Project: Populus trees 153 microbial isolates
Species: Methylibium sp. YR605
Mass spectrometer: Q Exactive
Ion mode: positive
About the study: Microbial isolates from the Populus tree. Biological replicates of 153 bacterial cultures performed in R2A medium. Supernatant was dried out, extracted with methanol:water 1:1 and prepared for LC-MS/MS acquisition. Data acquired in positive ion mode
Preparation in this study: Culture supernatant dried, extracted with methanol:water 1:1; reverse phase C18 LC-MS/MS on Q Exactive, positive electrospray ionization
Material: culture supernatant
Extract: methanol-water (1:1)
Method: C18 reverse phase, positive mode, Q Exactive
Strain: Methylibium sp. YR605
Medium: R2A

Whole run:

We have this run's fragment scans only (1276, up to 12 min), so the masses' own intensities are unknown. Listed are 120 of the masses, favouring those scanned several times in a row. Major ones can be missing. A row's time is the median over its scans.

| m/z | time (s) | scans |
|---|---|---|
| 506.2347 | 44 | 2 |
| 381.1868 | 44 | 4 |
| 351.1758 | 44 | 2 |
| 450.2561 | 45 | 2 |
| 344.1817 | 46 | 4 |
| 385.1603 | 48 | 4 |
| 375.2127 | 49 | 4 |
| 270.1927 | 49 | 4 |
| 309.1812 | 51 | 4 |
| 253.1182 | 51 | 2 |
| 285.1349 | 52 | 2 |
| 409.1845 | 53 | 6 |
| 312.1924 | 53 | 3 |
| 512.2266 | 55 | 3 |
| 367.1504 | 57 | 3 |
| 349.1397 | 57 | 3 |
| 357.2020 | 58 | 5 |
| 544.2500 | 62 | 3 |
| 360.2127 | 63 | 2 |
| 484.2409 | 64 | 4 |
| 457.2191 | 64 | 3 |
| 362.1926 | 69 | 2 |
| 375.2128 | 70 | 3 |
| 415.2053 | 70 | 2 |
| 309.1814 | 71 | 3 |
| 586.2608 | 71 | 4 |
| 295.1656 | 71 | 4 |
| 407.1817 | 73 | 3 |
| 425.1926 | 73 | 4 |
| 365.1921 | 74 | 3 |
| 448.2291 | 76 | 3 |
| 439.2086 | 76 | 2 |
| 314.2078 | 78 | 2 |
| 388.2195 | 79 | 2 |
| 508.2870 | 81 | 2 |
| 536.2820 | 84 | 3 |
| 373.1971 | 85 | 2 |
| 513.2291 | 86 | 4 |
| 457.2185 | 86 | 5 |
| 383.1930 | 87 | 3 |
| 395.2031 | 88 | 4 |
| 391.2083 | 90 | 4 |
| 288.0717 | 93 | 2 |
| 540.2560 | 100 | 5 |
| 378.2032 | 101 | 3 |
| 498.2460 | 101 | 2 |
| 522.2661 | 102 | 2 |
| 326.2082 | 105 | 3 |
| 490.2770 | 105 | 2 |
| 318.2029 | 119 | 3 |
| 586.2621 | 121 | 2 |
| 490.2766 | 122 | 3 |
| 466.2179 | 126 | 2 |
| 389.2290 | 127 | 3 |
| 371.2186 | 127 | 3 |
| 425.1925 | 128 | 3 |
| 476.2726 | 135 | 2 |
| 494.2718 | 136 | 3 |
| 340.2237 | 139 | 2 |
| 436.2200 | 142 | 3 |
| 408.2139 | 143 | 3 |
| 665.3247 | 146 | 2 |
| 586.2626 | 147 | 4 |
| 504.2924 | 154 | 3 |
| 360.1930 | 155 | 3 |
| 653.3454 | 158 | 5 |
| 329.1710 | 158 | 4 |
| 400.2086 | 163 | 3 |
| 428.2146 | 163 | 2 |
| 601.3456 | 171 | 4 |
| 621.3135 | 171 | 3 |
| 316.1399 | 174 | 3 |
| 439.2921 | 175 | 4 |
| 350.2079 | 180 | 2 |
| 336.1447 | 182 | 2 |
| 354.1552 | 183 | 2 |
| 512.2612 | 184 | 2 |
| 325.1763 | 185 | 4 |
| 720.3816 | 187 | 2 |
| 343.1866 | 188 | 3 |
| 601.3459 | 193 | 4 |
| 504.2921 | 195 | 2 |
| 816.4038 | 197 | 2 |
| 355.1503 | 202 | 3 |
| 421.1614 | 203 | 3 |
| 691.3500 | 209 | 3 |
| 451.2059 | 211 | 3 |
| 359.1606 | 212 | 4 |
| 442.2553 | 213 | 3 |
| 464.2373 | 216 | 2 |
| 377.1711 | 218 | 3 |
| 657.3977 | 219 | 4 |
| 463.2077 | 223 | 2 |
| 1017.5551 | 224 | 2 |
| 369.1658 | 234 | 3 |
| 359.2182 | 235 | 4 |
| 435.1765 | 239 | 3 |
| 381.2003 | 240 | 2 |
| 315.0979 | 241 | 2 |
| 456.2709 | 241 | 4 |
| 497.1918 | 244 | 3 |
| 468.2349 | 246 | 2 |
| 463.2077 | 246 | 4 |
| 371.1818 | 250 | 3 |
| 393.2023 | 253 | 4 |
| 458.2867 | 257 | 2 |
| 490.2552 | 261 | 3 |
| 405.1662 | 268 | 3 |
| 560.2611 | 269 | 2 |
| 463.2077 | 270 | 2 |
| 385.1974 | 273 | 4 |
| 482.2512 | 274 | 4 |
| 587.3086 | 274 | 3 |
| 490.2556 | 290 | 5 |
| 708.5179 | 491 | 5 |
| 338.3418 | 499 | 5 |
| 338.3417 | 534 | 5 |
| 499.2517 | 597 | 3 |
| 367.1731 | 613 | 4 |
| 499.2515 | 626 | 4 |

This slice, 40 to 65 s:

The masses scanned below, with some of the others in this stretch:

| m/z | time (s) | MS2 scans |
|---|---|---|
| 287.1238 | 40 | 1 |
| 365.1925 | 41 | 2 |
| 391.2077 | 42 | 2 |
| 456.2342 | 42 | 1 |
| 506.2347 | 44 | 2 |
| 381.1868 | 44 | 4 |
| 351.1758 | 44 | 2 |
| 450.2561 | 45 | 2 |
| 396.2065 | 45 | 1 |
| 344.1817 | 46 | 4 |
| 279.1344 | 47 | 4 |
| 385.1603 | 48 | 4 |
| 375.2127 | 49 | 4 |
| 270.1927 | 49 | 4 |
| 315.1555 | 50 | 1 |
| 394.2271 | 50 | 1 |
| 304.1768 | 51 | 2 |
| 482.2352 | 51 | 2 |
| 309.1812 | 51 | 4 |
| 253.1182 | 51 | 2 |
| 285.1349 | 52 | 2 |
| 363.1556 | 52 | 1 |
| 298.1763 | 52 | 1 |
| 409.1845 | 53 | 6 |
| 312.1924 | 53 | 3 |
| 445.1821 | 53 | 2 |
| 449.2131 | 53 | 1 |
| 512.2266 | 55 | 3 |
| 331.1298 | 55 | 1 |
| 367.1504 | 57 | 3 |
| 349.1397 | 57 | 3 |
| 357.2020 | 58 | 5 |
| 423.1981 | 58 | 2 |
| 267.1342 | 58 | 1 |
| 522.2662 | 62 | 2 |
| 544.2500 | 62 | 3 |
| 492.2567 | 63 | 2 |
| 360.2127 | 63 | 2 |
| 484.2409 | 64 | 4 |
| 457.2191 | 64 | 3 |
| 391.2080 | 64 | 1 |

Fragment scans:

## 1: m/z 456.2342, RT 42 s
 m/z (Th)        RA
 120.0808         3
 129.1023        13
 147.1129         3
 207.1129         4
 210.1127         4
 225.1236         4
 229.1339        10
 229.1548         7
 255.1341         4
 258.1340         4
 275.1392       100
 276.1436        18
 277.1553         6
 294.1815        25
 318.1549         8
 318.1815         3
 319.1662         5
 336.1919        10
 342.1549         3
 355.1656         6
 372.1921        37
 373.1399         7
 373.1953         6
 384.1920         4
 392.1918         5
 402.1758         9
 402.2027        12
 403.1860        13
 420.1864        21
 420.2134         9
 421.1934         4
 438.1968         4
Likely formula C21H33N3O8 ([M+H]+, ion C21H34N3O8+). Confidence 0.97. Class: Carboxylic acids and derivatives.
Peak formulas, by exact mass:
207.1129: C11H15N2O2+
229.1339: C14H17N2O+
229.1548: C11H21N2O3+
255.1341: C12H19N2O4+
258.1340: C12H20NO5+ (loss of C9H14N2O3)
275.1392: C15H19N2O3+ (loss of C6H15NO5)
277.1553: C15H21N2O3+ (loss of C6H13NO5)
294.1815: C15H24N3O3+ (loss of C6H10O5)
318.1549: C14H24NO7+ (loss of C7H10N2O)
319.1662: C17H23N2O4+ (loss of C4H11NO4)
336.1919: C17H26N3O4+ (loss of C4H8O4)
355.1656: C20H23N2O4+
372.1921: C20H26N3O4+
402.2027: C21H28N3O5+ (loss of 3 H2O)
403.1860: C21H27N2O6+ (loss of 2 H2O + NH3)
420.2134: C21H30N3O6+ (loss of 2 H2O)

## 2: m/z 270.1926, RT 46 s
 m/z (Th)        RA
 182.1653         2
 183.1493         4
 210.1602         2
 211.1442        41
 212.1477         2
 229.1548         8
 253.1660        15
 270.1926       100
Likely formula C12H23N5O2 ([M+H]+, ion C12H24N5O2+). Confidence 0.99. Class: Carboxylic acids and derivatives.
Peak formulas, by exact mass:
183.1493: C10H19N2O+ (loss of C2H5N3O)
210.1602: C11H20N3O+ (loss of CH4N2O)
211.1442: C11H19N2O2+ (loss of CH5N3)
253.1660: C12H21N4O2+ (loss of NH3)
270.1926: C12H24N5O2+ precursor
Candidates for C12H23N5O2 [M+H]+, with the chance of each:
cyclo(L-Leu-Arg), CC(C)CC1NC(=O)C(CCCNC(=N)N)NC1=O, p=42%
CCC(C)C1NC(=O)C(CCCNC(=N)N)NC1=O (in silico), p=4%
other, p=54%

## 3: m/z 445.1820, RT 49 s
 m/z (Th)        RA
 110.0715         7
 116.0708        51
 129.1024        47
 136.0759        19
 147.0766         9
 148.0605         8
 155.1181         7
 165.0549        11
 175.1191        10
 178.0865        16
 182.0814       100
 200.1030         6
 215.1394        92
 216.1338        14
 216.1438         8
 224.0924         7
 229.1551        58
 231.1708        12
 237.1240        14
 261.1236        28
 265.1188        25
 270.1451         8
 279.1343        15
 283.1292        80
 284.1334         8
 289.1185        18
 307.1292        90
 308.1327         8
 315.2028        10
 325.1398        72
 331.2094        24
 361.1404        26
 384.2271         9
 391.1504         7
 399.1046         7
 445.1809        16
Likely formula C19H28N2O10 ([M+H]+, ion C19H29N2O10+). Confidence 0.97. Class: Carboxylic acids and derivatives.
Peak formulas, by exact mass:
116.0708: C5H10NO2+
136.0759: C8H10NO+
147.0766: C5H11N2O3+
148.0605: C5H10NO4+
155.1181: C8H15N2O+
165.0549: C9H9O3+
178.0865: C10H12NO2+
182.0814: C9H12NO3+
215.1394: C10H19N2O3+
224.0924: C11H14NO4+
229.1551: C11H21N2O3+
231.1708: C11H23N2O3+
237.1240: C12H17N2O3+
261.1236: C14H17N2O3+ (loss of C5H12O7)
265.1188: C13H17N2O4+ (loss of C6H12O6)
279.1343: C14H19N2O4+ (loss of C5H10O6)
283.1292: C13H19N2O5+ (loss of C6H10O5)
307.1292: C15H19N2O5+ (loss of C4H10O5)
325.1398: C15H21N2O6+ (loss of C4H8O4)
361.1404: C18H21N2O6+
391.1504: C19H23N2O7+ (loss of 3 H2O)
445.1809: C19H29N2O10+ precursor

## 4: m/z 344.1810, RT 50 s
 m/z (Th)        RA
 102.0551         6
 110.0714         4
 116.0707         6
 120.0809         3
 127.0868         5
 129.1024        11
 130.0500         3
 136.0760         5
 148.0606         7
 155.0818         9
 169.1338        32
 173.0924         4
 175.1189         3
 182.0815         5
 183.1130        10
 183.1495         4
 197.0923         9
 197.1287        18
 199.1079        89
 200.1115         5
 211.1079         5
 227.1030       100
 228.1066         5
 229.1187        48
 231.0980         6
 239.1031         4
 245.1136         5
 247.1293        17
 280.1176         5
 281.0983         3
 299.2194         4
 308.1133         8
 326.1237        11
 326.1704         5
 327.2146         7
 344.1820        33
Likely formula C15H25N3O6 ([M+H]+, ion C15H26N3O6+). Confidence 0.98. Class: Carboxylic acids and derivatives.
Peak formulas, by exact mass:
102.0551: C4H8NO2+
110.0714: C5H8N3+
116.0707: C5H10NO2+
127.0868: C6H11N2O+
136.0760: C8H10NO+
148.0606: C5H10NO4+ (loss of C10H16N2O2)
155.0818: C7H11N2O2+ (loss of C8H15NO4)
169.1338: C9H17N2O+ (loss of C6H9NO5)
173.0924: C7H13N2O3+ (loss of C8H13NO3)
182.0815: C9H12NO3+ (loss of C6H14N2O3)
183.1130: C9H15N2O2+ (loss of C6H11NO4)
197.0923: C9H13N2O3+ (loss of C6H13NO3)
197.1287: C10H17N2O2+ (loss of C5H9NO4)
199.1079: C9H15N2O3+ (loss of C6H11NO3)
211.1079: C10H15N2O3+ (loss of C5H11NO3)
227.1030: C10H15N2O4+ (loss of C5H11NO2)
229.1187: C10H17N2O4+ (loss of C5H9NO2)
231.0980: C9H15N2O5+ (loss of C6H11NO)
239.1031: C11H15N2O4+ (loss of C4H11NO2)
245.1136: C10H17N2O5+ (loss of C5H9NO)
247.1293: C10H19N2O5+ (loss of C5H7NO)
280.1176: C14H18NO5+
326.1704: C15H24N3O5+ (loss of H2O)
344.1820: C15H26N3O6+ precursor
Candidates for C15H25N3O6 [M+H]+, with the chance of each:
Pro-Glu-Val, CC(C)C(NC(=O)C(CCC(=O)O)NC(=O)C1CCCN1)C(=O)O, p=43%
other, p=57%

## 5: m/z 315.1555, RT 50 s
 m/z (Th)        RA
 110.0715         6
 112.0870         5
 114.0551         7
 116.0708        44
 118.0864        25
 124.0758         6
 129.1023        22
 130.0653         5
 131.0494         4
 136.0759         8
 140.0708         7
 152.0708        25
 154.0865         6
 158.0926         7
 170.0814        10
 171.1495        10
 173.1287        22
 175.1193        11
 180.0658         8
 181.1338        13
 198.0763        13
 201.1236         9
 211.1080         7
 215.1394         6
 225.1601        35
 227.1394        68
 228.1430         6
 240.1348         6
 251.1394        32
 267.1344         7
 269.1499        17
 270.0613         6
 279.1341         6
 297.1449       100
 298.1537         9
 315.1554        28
The ion is C14H23N2O6+. Confidence 1.00. Class: Carboxylic acids and derivatives.
Peak formulas, by exact mass:
114.0551: C5H8NO2+
116.0708: C5H10NO2+ (loss of C9H13NO4)
118.0864: C5H12NO2+ (loss of C9H11NO4)
124.0758: C7H10NO+ (loss of C7H13NO5)
130.0653: C9H8N+
131.0494: C9H7O+
136.0759: C8H10NO+ (loss of C6H13NO5)
140.0708: C7H10NO2+ (loss of C7H13NO4)
152.0708: C8H10NO2+ (loss of C6H13NO4)
154.0865: C8H12NO2+ (loss of C6H11NO4)
170.0814: C8H12NO3+ (loss of C6H11NO3)
171.1495: C9H19N2O+ (loss of C5H4O5)
173.1287: C8H17N2O2+ (loss of C6H6O4)
180.0658: C9H10NO3+ (loss of C5H13NO3)
181.1338: C10H17N2O+ (loss of C4H6O5)
198.0763: C9H12NO4+ (loss of C5H11NO2)
201.1236: C9H17N2O3+ (loss of C5H6O3)
211.1080: C10H15N2O3+ (loss of C4H8O3)
215.1394: C10H19N2O3+ (loss of C4H4O3)
225.1601: C12H21N2O2+ (loss of C2H2O4)
227.1394: C11H19N2O3+ (loss of C3H4O3)
251.1394: C13H19N2O3+ (loss of CH2O2 + H2O)
267.1344: C13H19N2O4+ (loss of CH4O2)
269.1499: C13H21N2O4+ (loss of CH2O2)
279.1341: C14H19N2O4+ (loss of 2 H2O)
297.1449: C14H21N2O5+ (loss of H2O)
315.1554: C14H23N2O6+ precursor

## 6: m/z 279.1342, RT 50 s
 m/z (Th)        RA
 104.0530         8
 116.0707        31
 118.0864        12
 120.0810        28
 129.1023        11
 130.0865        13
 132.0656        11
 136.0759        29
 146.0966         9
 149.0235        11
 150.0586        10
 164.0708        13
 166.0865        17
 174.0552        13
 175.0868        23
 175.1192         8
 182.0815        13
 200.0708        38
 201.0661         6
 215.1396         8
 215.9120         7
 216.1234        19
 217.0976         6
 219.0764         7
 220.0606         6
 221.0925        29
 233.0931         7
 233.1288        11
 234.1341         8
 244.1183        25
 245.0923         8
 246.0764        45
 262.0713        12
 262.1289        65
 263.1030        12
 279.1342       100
Likely formula C14H18N2O4 ([M+H]+, ion C14H19N2O4+). Confidence 0.97. Class: Carboxylic acids and derivatives.
Peak formulas, by exact mass:
116.0707: C5H10NO2+ (loss of C9H9NO2)
118.0864: C5H12NO2+ (loss of C9H7NO2)
130.0865: C6H12NO2+ (loss of C8H7NO2)
132.0656: C5H10NO3+ (loss of C9H9NO)
136.0759: C8H10NO+ (loss of C6H9NO3)
146.0966: C10H12N+ (loss of C4H7NO4)
149.0235: C8H5O3+ (loss of C6H14N2O)
164.0708: C9H10NO2+ (loss of C5H9NO2)
166.0865: C9H12NO2+ (loss of C5H7NO2)
174.0552: C10H8NO2+ (loss of C4H11NO2)
175.0868: C10H11N2O+ (loss of C4H8O3)
182.0815: C9H12NO3+ (loss of C5H7NO)
200.0708: C12H10NO2+
201.0661: C11H9N2O2+
217.0976: C12H13N2O2+ (loss of C2H6O2)
219.0764: C11H11N2O3+ (loss of C3H8O)
220.0606: C11H10NO4+ (loss of C3H9N)
221.0925: C11H13N2O3+ (loss of C3H6O)
233.0931: C12H13N2O3+ (loss of C2H6O)
233.1288: C13H17N2O2+ (loss of CH2O2)
245.0923: C13H13N2O3+
263.1030: C13H15N2O4+ (loss of CH4)
279.1342: C14H19N2O4+ precursor

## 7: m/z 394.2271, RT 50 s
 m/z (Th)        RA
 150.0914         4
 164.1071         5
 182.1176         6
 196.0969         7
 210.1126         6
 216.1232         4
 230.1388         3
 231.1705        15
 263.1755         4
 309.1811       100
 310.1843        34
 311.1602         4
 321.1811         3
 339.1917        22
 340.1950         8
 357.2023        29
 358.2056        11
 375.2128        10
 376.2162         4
Ion formula probably C17H33N2O8+. What was isolated is the M+1 isotope of that ion. Confidence 0.55.

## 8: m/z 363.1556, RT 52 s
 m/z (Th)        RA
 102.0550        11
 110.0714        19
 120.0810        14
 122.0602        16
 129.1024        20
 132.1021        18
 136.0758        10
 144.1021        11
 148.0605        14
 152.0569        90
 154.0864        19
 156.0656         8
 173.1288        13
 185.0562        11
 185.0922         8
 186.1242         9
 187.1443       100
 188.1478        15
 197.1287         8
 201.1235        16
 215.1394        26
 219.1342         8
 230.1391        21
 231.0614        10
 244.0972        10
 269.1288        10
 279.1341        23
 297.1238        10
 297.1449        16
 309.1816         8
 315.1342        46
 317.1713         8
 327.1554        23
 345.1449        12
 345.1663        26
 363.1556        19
Ion formula probably C18H23N2O6+. Another ion of the same compound would help confirm this. Confidence 0.55.
Peak formulas, by exact mass:
102.0550: C4H8NO2+
122.0602: C7H8NO+
132.1021: C6H14NO2+
136.0758: C8H10NO+
144.1021: C7H14NO2+
148.0605: C5H10NO4+
154.0864: C8H12NO2+
156.0656: C7H10NO3+
173.1288: C8H17N2O2+ (loss of C10H6O4)
185.0562: C7H9N2O4+ (loss of C11H14O2)
185.0922: C8H13N2O3+ (loss of C10H10O3)
197.1287: C10H17N2O2+ (loss of C8H6O4)
201.1235: C9H17N2O3+ (loss of C9H6O3)
215.1394: C10H19N2O3+ (loss of C8H4O3)
231.0614: C8H11N2O6+ (loss of C10H12)
244.0972: C14H14NO3+ (loss of C4H9NO3)
269.1288: C16H17N2O2+ (loss of C2H6O4)
279.1341: C14H19N2O4+ (loss of C4H4O2)
297.1238: C17H17N2O3+
297.1449: C14H21N2O5+ (loss of C4H2O)
315.1342: C17H19N2O4+ (loss of CH4O2)
345.1449: C18H21N2O5+ (loss of H2O)
363.1556: C18H23N2O6+ precursor

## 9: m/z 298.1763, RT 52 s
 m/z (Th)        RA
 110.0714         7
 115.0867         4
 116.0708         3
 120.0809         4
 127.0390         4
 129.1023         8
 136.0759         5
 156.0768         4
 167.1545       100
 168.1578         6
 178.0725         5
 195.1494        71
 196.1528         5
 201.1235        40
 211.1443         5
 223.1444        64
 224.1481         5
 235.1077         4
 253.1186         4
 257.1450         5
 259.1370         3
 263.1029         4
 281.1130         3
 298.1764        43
Ion formula probably C14H24N3O4+. Confidence 0.52.
Peak formulas, by exact mass:
110.0714: C5H8N3+ (loss of C9H16O4)
127.0390: C6H7O3+ (loss of C8H17N3O)
136.0759: C8H10NO+ (loss of C6H14N2O3)
167.1545: C10H19N2+ (loss of C4H5NO4)
195.1494: C11H19N2O+ (loss of C3H5NO3)
201.1235: C9H17N2O3+ (loss of C5H7NO)
211.1443: C11H19N2O2+ (loss of C3H5NO2)
223.1444: C12H19N2O2+ (loss of C2H5NO2)
298.1764: C14H24N3O4+ precursor

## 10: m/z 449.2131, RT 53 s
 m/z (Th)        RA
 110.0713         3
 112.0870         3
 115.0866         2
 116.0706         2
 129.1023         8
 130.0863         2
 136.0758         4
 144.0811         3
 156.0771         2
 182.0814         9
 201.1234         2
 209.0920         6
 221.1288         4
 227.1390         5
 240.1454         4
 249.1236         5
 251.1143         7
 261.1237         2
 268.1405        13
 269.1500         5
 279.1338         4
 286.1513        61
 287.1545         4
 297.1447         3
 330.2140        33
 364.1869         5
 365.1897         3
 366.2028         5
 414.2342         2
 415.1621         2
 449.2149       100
Likely formula C20H28N6O6 ([M+H]+, ion C20H29N6O6+). Confidence 0.84.
Peak formulas, by exact mass:
110.0713: C5H8N3+
112.0870: C5H10N3+
116.0706: C5H10NO2+
136.0758: C8H10NO+
144.0811: C10H10N+
182.0814: C9H12NO3+
209.0920: C10H13N2O3+
221.1288: C12H17N2O2+
227.1390: C11H19N2O3+
240.1454: C10H18N5O2+
249.1236: C13H17N2O3+
251.1143: C11H15N4O3+ (loss of C9H14N2O3)
261.1237: C14H17N2O3+ (loss of C6H12N4O3)
268.1405: C11H18N5O3+ (loss of C9H11NO3)
269.1500: C13H21N2O4+ (loss of C7H8N4O2)
279.1338: C14H19N2O4+ (loss of C6H10N4O2)
286.1513: C11H20N5O4+ (loss of C9H9NO2)
297.1447: C14H21N2O5+ (loss of C6H8N4O)
364.1869: C18H26N3O5+ (loss of C2H3N3O)
366.2028: C18H28N3O5+ (loss of C2HN3O)
449.2149: C20H29N6O6+ precursor

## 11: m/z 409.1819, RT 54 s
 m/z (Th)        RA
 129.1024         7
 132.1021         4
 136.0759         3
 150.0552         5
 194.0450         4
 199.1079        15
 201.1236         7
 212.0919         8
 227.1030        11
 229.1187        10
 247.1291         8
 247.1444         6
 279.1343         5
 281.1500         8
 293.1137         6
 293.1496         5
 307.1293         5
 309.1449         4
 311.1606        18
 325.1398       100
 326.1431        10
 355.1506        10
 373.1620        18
Likely formula C16H28N2O10 ([M+H]+, ion C16H29N2O10+). Confidence 0.76.
Peak formulas, by exact mass:
150.0552: C8H8NO2+
194.0450: C9H8NO4+
199.1079: C9H15N2O3+
201.1236: C9H17N2O3+
212.0919: C10H14NO4+ (loss of C6H15NO6)
227.1030: C10H15N2O4+ (loss of C6H14O6)
229.1187: C10H17N2O4+ (loss of C6H12O6)
247.1291: C10H19N2O5+ (loss of C6H10O5)
247.1444: C14H19N2O2+
279.1343: C14H19N2O4+
281.1500: C14H21N2O4+
293.1137: C14H17N2O5+
293.1496: C15H21N2O4+
307.1293: C15H19N2O5+
311.1606: C15H23N2O5+
325.1398: C15H21N2O6+
355.1506: C16H23N2O7+ (loss of 3 H2O)
373.1620: C16H25N2O8+ (loss of 2 H2O)

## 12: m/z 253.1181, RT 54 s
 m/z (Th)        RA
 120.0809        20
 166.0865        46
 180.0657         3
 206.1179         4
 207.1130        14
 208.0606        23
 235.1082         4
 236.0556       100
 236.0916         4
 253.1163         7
Ion formula probably C12H17N2O4+. The call may need more than this one scan. Confidence 0.60.
Peak formulas, by exact mass:
166.0865: C9H12NO2+ (loss of C3H5NO2)
207.1130: C11H15N2O2+ (loss of CH2O2)
208.0606: C10H10NO4+ (loss of C2H7N)
236.0916: C12H14NO4+ (loss of NH3)
253.1163: C12H17N2O4+ precursor
Candidates for C12H16N2O4 [M+H]+, with the chance of each:
H-Phe-Ser-OH, NC(Cc1ccccc1)C(=O)NC(CO)C(=O)O, p=32%
other, p=68%

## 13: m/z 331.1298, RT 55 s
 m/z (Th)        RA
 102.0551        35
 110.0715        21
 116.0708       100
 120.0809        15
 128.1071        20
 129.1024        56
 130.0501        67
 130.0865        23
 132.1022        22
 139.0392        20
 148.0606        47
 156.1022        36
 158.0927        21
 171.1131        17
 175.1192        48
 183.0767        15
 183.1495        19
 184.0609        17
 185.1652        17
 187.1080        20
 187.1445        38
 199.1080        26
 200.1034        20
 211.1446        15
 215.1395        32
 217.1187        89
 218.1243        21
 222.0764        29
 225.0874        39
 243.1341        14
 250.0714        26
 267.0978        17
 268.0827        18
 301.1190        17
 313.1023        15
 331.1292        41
The ion is C12H24N2NaO5S+. Another ion of the same compound would help confirm this. Confidence 0.91.
Peak formulas, by exact mass:
102.0551: C4H8NO2+
116.0708: C5H10NO2+
128.1071: C7H14NO+
130.0501: C5H8NO3+
130.0865: C6H12NO2+
132.1022: C6H14NO2+ (loss of C6H10NNaO3S)
139.0392: C7H7O3+
148.0606: C5H10NO4+ (loss of C7H14NNaOS)
156.1022: C8H14NO2+ (loss of C4H10NNaO3S)
171.1131: C8H15N2O2+ (loss of C4H9NaO3S)
183.1495: C10H19N2O+ (loss of C2H5NaO4S)
185.1652: C10H21N2O+ (loss of C2H3NaO4S)
187.1080: C8H15N2O3+ (loss of C4H9NaO2S)
187.1445: C9H19N2O2+ (loss of C3H5NaO3S)
199.1080: C9H15N2O3+
211.1446: C11H19N2O2+
215.1395: C10H19N2O3+ (loss of C2H5NaO2S)
217.1187: C9H17N2O4+ (loss of C3H7NaOS)
243.1341: C11H19N2O4+
250.0714: C7H17NNaO5S+ (loss of C5H7N)
301.1190: C11H22N2NaO4S+ (loss of CH2O)
331.1292: C12H24N2NaO5S+ precursor

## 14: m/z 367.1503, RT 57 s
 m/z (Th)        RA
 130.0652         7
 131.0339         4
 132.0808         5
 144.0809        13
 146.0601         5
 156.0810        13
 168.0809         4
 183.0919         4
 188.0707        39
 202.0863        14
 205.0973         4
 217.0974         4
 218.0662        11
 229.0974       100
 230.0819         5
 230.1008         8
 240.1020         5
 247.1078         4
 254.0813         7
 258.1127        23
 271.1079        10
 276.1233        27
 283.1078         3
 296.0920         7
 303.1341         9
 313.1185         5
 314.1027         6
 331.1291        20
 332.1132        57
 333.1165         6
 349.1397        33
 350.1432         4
Likely 1-beta-D-Glucopyranosyl-L-tryptophan, NC(Cc1cn(C2OC(CO)C(O)C(O)C2O)c2ccccc12)C(=O)O or a close isomer (C17H22N2O7, [M+H]+). Confidence 0.84.
Peak formulas, by exact mass:
130.0652: C9H8N+
132.0808: C9H10N+
144.0809: C10H10N+
146.0601: C9H8NO+
156.0810: C11H10N+
168.0809: C12H10N+ (loss of C5H13NO7)
188.0707: C11H10NO2+ (loss of C6H13NO5)
202.0863: C12H12NO2+ (loss of C5H11NO5)
217.0974: C12H13N2O2+ (loss of C5H10O5)
218.0662: C8H12NO6+ (loss of C9H11NO)
229.0974: C13H13N2O2+ (loss of C4H10O5)
230.0819: C13H12NO3+ (loss of C4H11NO4)
240.1020: C15H14NO2+
247.1078: C13H15N2O3+ (loss of C4H8O4)
254.0813: C15H12NO3+
258.1127: C15H16NO3+ (loss of C2H7NO4)
271.1079: C15H15N2O3+
276.1233: C15H18NO4+ (loss of C2H5NO3)
296.0920: C17H14NO4+
303.1341: C16H19N2O4+ (loss of CH2O2 + H2O)
313.1185: C17H17N2O4+ (loss of 3 H2O)
314.1027: C17H16NO5+ (loss of 2 H2O + NH3)
331.1291: C17H19N2O5+ (loss of 2 H2O)
332.1132: C17H18NO6+ (loss of H2O + NH3)
349.1397: C17H21N2O6+ (loss of H2O)

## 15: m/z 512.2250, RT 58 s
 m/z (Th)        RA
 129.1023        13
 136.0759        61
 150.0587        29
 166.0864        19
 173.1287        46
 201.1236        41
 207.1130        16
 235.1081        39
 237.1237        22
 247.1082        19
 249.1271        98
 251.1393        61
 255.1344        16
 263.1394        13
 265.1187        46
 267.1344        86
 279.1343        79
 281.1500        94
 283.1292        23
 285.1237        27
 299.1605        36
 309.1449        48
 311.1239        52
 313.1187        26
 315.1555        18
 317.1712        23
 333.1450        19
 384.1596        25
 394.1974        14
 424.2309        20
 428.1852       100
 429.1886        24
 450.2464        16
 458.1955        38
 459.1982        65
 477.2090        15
Mass differences fit C8H13NO5 to 309.1449. Fragments with one fitting formula: 173.1287 C8H17N2O2+, 136.0759 C8H10NO+.

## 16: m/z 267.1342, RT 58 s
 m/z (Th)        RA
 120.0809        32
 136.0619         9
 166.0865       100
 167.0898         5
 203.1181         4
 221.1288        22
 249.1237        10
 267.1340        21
The ion is C13H19N2O4+. Confidence 1.00. Class: Carboxylic acids and derivatives. May be an in-source fragment.
Peak formulas, by exact mass:
166.0865: C9H12NO2+ (loss of C4H7NO2)
221.1288: C12H17N2O2+ (loss of CH2O2)
249.1237: C13H17N2O3+ (loss of H2O)
267.1340: C13H19N2O4+ precursor

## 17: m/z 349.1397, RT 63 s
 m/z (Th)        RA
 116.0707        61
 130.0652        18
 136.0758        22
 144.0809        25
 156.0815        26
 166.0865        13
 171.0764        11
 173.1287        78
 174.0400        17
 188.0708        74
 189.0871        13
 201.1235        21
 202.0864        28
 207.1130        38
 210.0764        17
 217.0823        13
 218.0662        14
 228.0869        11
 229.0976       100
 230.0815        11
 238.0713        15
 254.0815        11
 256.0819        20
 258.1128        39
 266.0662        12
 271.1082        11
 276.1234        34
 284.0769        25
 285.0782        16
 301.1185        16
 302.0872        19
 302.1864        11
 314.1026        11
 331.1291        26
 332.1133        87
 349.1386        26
Appears at about the same time as scan 14, and the two masses fit one molecule, C17H22N2O7, as [M+H]+ there and [M+H-H2O]+ here. So this ion is probably C17H21N2O6+.
Peak formulas, by exact mass:
116.0707: C5H10NO2+
130.0652: C9H8N+
136.0758: C8H10NO+
144.0809: C10H10N+
156.0815: C11H10N+ (loss of C6H11NO6)
166.0865: C9H12NO2+ (loss of C8H9NO4)
171.0764: C7H11N2O3+ (loss of C10H10O3)
174.0400: C6H8NO5+ (loss of C11H13NO)
188.0708: C11H10NO2+ (loss of C6H11NO4)
189.0871: C7H13N2O4+ (loss of C10H8O2)
201.1235: C9H17N2O3+ (loss of C8H4O3)
202.0864: C12H12NO2+ (loss of C5H9NO4)
207.1130: C11H15N2O2+ (loss of C6H6O4)
210.0764: C10H12NO4+ (loss of C7H9NO2)
217.0823: C8H13N2O5+ (loss of C9H8O)
218.0662: C8H12NO6+ (loss of C9H9N)
228.0869: C10H14NO5+ (loss of C7H7NO)
229.0976: C13H13N2O2+ (loss of C4H8O4)
230.0815: C13H12NO3+ (loss of C4H9NO3)
238.0713: C11H12NO5+ (loss of C6H9NO)
254.0815: C15H12NO3+
256.0819: C11H14NO6+ (loss of C6H7N)
258.1128: C15H16NO3+ (loss of C2H5NO3)
266.0662: C12H12NO6+ (loss of C5H9N)
271.1082: C15H15N2O3+ (loss of C2H6O3)
276.1234: C15H18NO4+ (loss of C2H3NO2)
301.1185: C16H17N2O4+ (loss of CH4O2)
314.1026: C17H16NO5+ (loss of H2O + NH3)
331.1291: C17H19N2O5+ (loss of H2O)
332.1133: C17H18NO6+ (loss of NH3)
349.1386: C17H21N2O6+ precursor

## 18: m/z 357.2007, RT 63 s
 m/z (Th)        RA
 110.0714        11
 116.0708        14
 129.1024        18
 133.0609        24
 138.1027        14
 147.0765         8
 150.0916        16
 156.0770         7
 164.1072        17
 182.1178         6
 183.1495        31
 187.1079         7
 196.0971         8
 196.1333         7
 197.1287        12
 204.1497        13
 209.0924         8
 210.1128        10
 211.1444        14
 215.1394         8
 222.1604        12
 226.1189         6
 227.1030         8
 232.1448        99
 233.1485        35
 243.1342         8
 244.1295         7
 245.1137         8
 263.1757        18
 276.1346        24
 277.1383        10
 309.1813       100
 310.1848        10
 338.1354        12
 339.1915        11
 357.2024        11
Likely formula C17H28N2O6 ([M+H]+, ion C17H29N2O6+). A better scan would help confirm this. Confidence 0.70.
Peak formulas, by exact mass:
116.0708: C5H10NO2+
133.0609: C4H9N2O3+
147.0765: C5H11N2O3+
150.0916: C9H12NO+
164.1072: C10H14NO+ (loss of C7H15NO5)
182.1178: C10H16NO2+ (loss of C7H13NO4)
183.1495: C10H19N2O+ (loss of C7H10O5)
187.1079: C8H15N2O3+ (loss of C9H14O3)
196.0971: C10H14NO3+ (loss of C7H15NO3)
196.1333: C11H18NO2+ (loss of C6H11NO4)
197.1287: C10H17N2O2+ (loss of C7H12O4)
209.0924: C10H13N2O3+ (loss of C7H16O3)
210.1128: C11H16NO3+ (loss of C6H13NO3)
211.1444: C11H19N2O2+ (loss of C6H10O4)
215.1394: C10H19N2O3+ (loss of C7H10O3)
227.1030: C10H15N2O4+ (loss of C7H14O2)
243.1342: C11H19N2O4+ (loss of C6H10O2)
245.1137: C10H17N2O5+ (loss of C7H12O)
263.1757: C15H23N2O2+ (loss of C2H6O4)
309.1813: C16H25N2O4+ (loss of CH4O2)
339.1915: C17H27N2O5+ (loss of H2O)
357.2024: C17H29N2O6+ precursor

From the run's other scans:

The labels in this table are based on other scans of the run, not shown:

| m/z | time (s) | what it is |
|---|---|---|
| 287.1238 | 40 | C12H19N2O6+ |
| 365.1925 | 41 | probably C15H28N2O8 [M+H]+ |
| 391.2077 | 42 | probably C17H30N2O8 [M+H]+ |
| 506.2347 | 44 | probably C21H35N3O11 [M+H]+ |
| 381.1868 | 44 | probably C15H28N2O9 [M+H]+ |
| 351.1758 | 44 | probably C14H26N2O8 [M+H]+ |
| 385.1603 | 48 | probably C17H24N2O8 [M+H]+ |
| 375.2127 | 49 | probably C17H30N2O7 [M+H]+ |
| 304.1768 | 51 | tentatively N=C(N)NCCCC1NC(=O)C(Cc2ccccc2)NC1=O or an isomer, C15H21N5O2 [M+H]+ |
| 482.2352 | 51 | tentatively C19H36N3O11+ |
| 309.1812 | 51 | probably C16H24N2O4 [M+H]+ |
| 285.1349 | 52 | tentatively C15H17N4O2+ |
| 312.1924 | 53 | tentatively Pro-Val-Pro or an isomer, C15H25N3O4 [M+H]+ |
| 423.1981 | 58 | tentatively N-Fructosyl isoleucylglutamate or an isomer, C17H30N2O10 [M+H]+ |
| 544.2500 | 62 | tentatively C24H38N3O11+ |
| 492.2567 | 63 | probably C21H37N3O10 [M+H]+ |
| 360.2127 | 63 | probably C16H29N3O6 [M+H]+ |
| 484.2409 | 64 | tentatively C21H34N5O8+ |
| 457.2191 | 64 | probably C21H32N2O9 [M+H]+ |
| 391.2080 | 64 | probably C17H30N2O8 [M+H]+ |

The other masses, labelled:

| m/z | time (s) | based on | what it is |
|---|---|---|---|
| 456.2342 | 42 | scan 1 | probably C21H33N3O8 [M+H]+ |
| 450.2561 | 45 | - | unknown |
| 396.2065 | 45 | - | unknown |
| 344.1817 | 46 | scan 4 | probably C15H25N3O6 [M+H]+ |
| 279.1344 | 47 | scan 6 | probably C14H18N2O4 [M+H]+ |
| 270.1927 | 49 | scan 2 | probably C12H23N5O2 [M+H]+ |
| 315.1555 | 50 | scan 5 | C14H23N2O6+ |
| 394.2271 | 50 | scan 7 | perhaps an isotope peak of C17H33N2O8+ |
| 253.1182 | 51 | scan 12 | tentatively C12H17N2O4+ |
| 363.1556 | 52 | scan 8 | tentatively C18H23N2O6+ |
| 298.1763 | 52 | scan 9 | tentatively C14H24N3O4+ |
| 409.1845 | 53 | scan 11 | probably C16H28N2O10 [M+H]+ |
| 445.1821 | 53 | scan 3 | probably C19H28N2O10 [M+H]+ |
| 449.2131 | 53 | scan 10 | probably C20H28N6O6 [M+H]+ |
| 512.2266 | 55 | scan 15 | unknown |
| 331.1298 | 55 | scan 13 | probably C12H24N2NaO5S+ |
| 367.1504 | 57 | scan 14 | likely 1-beta-D-Glucopyranosyl-L-tryptophan or an isomer, C17H22N2O7 [M+H]+ |
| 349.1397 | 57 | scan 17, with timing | probably [M+H-H2O]+ of the molecule that gives 367.1504 (likely 1-beta-D-Glucopyranosyl-L-tryptophan or an isomer) |
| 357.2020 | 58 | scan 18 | probably C17H28N2O6 [M+H]+ |
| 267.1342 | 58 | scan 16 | C13H19N2O4+ |
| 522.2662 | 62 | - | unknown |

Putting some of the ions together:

- At 57 s, 2 masses probably come from one molecule, likely 1-beta-D-Glucopyranosyl-L-tryptophan or an isomer (C17H22N2O7): 367.1504 [M+H]+ and 349.1397 [M+H-H2O]+.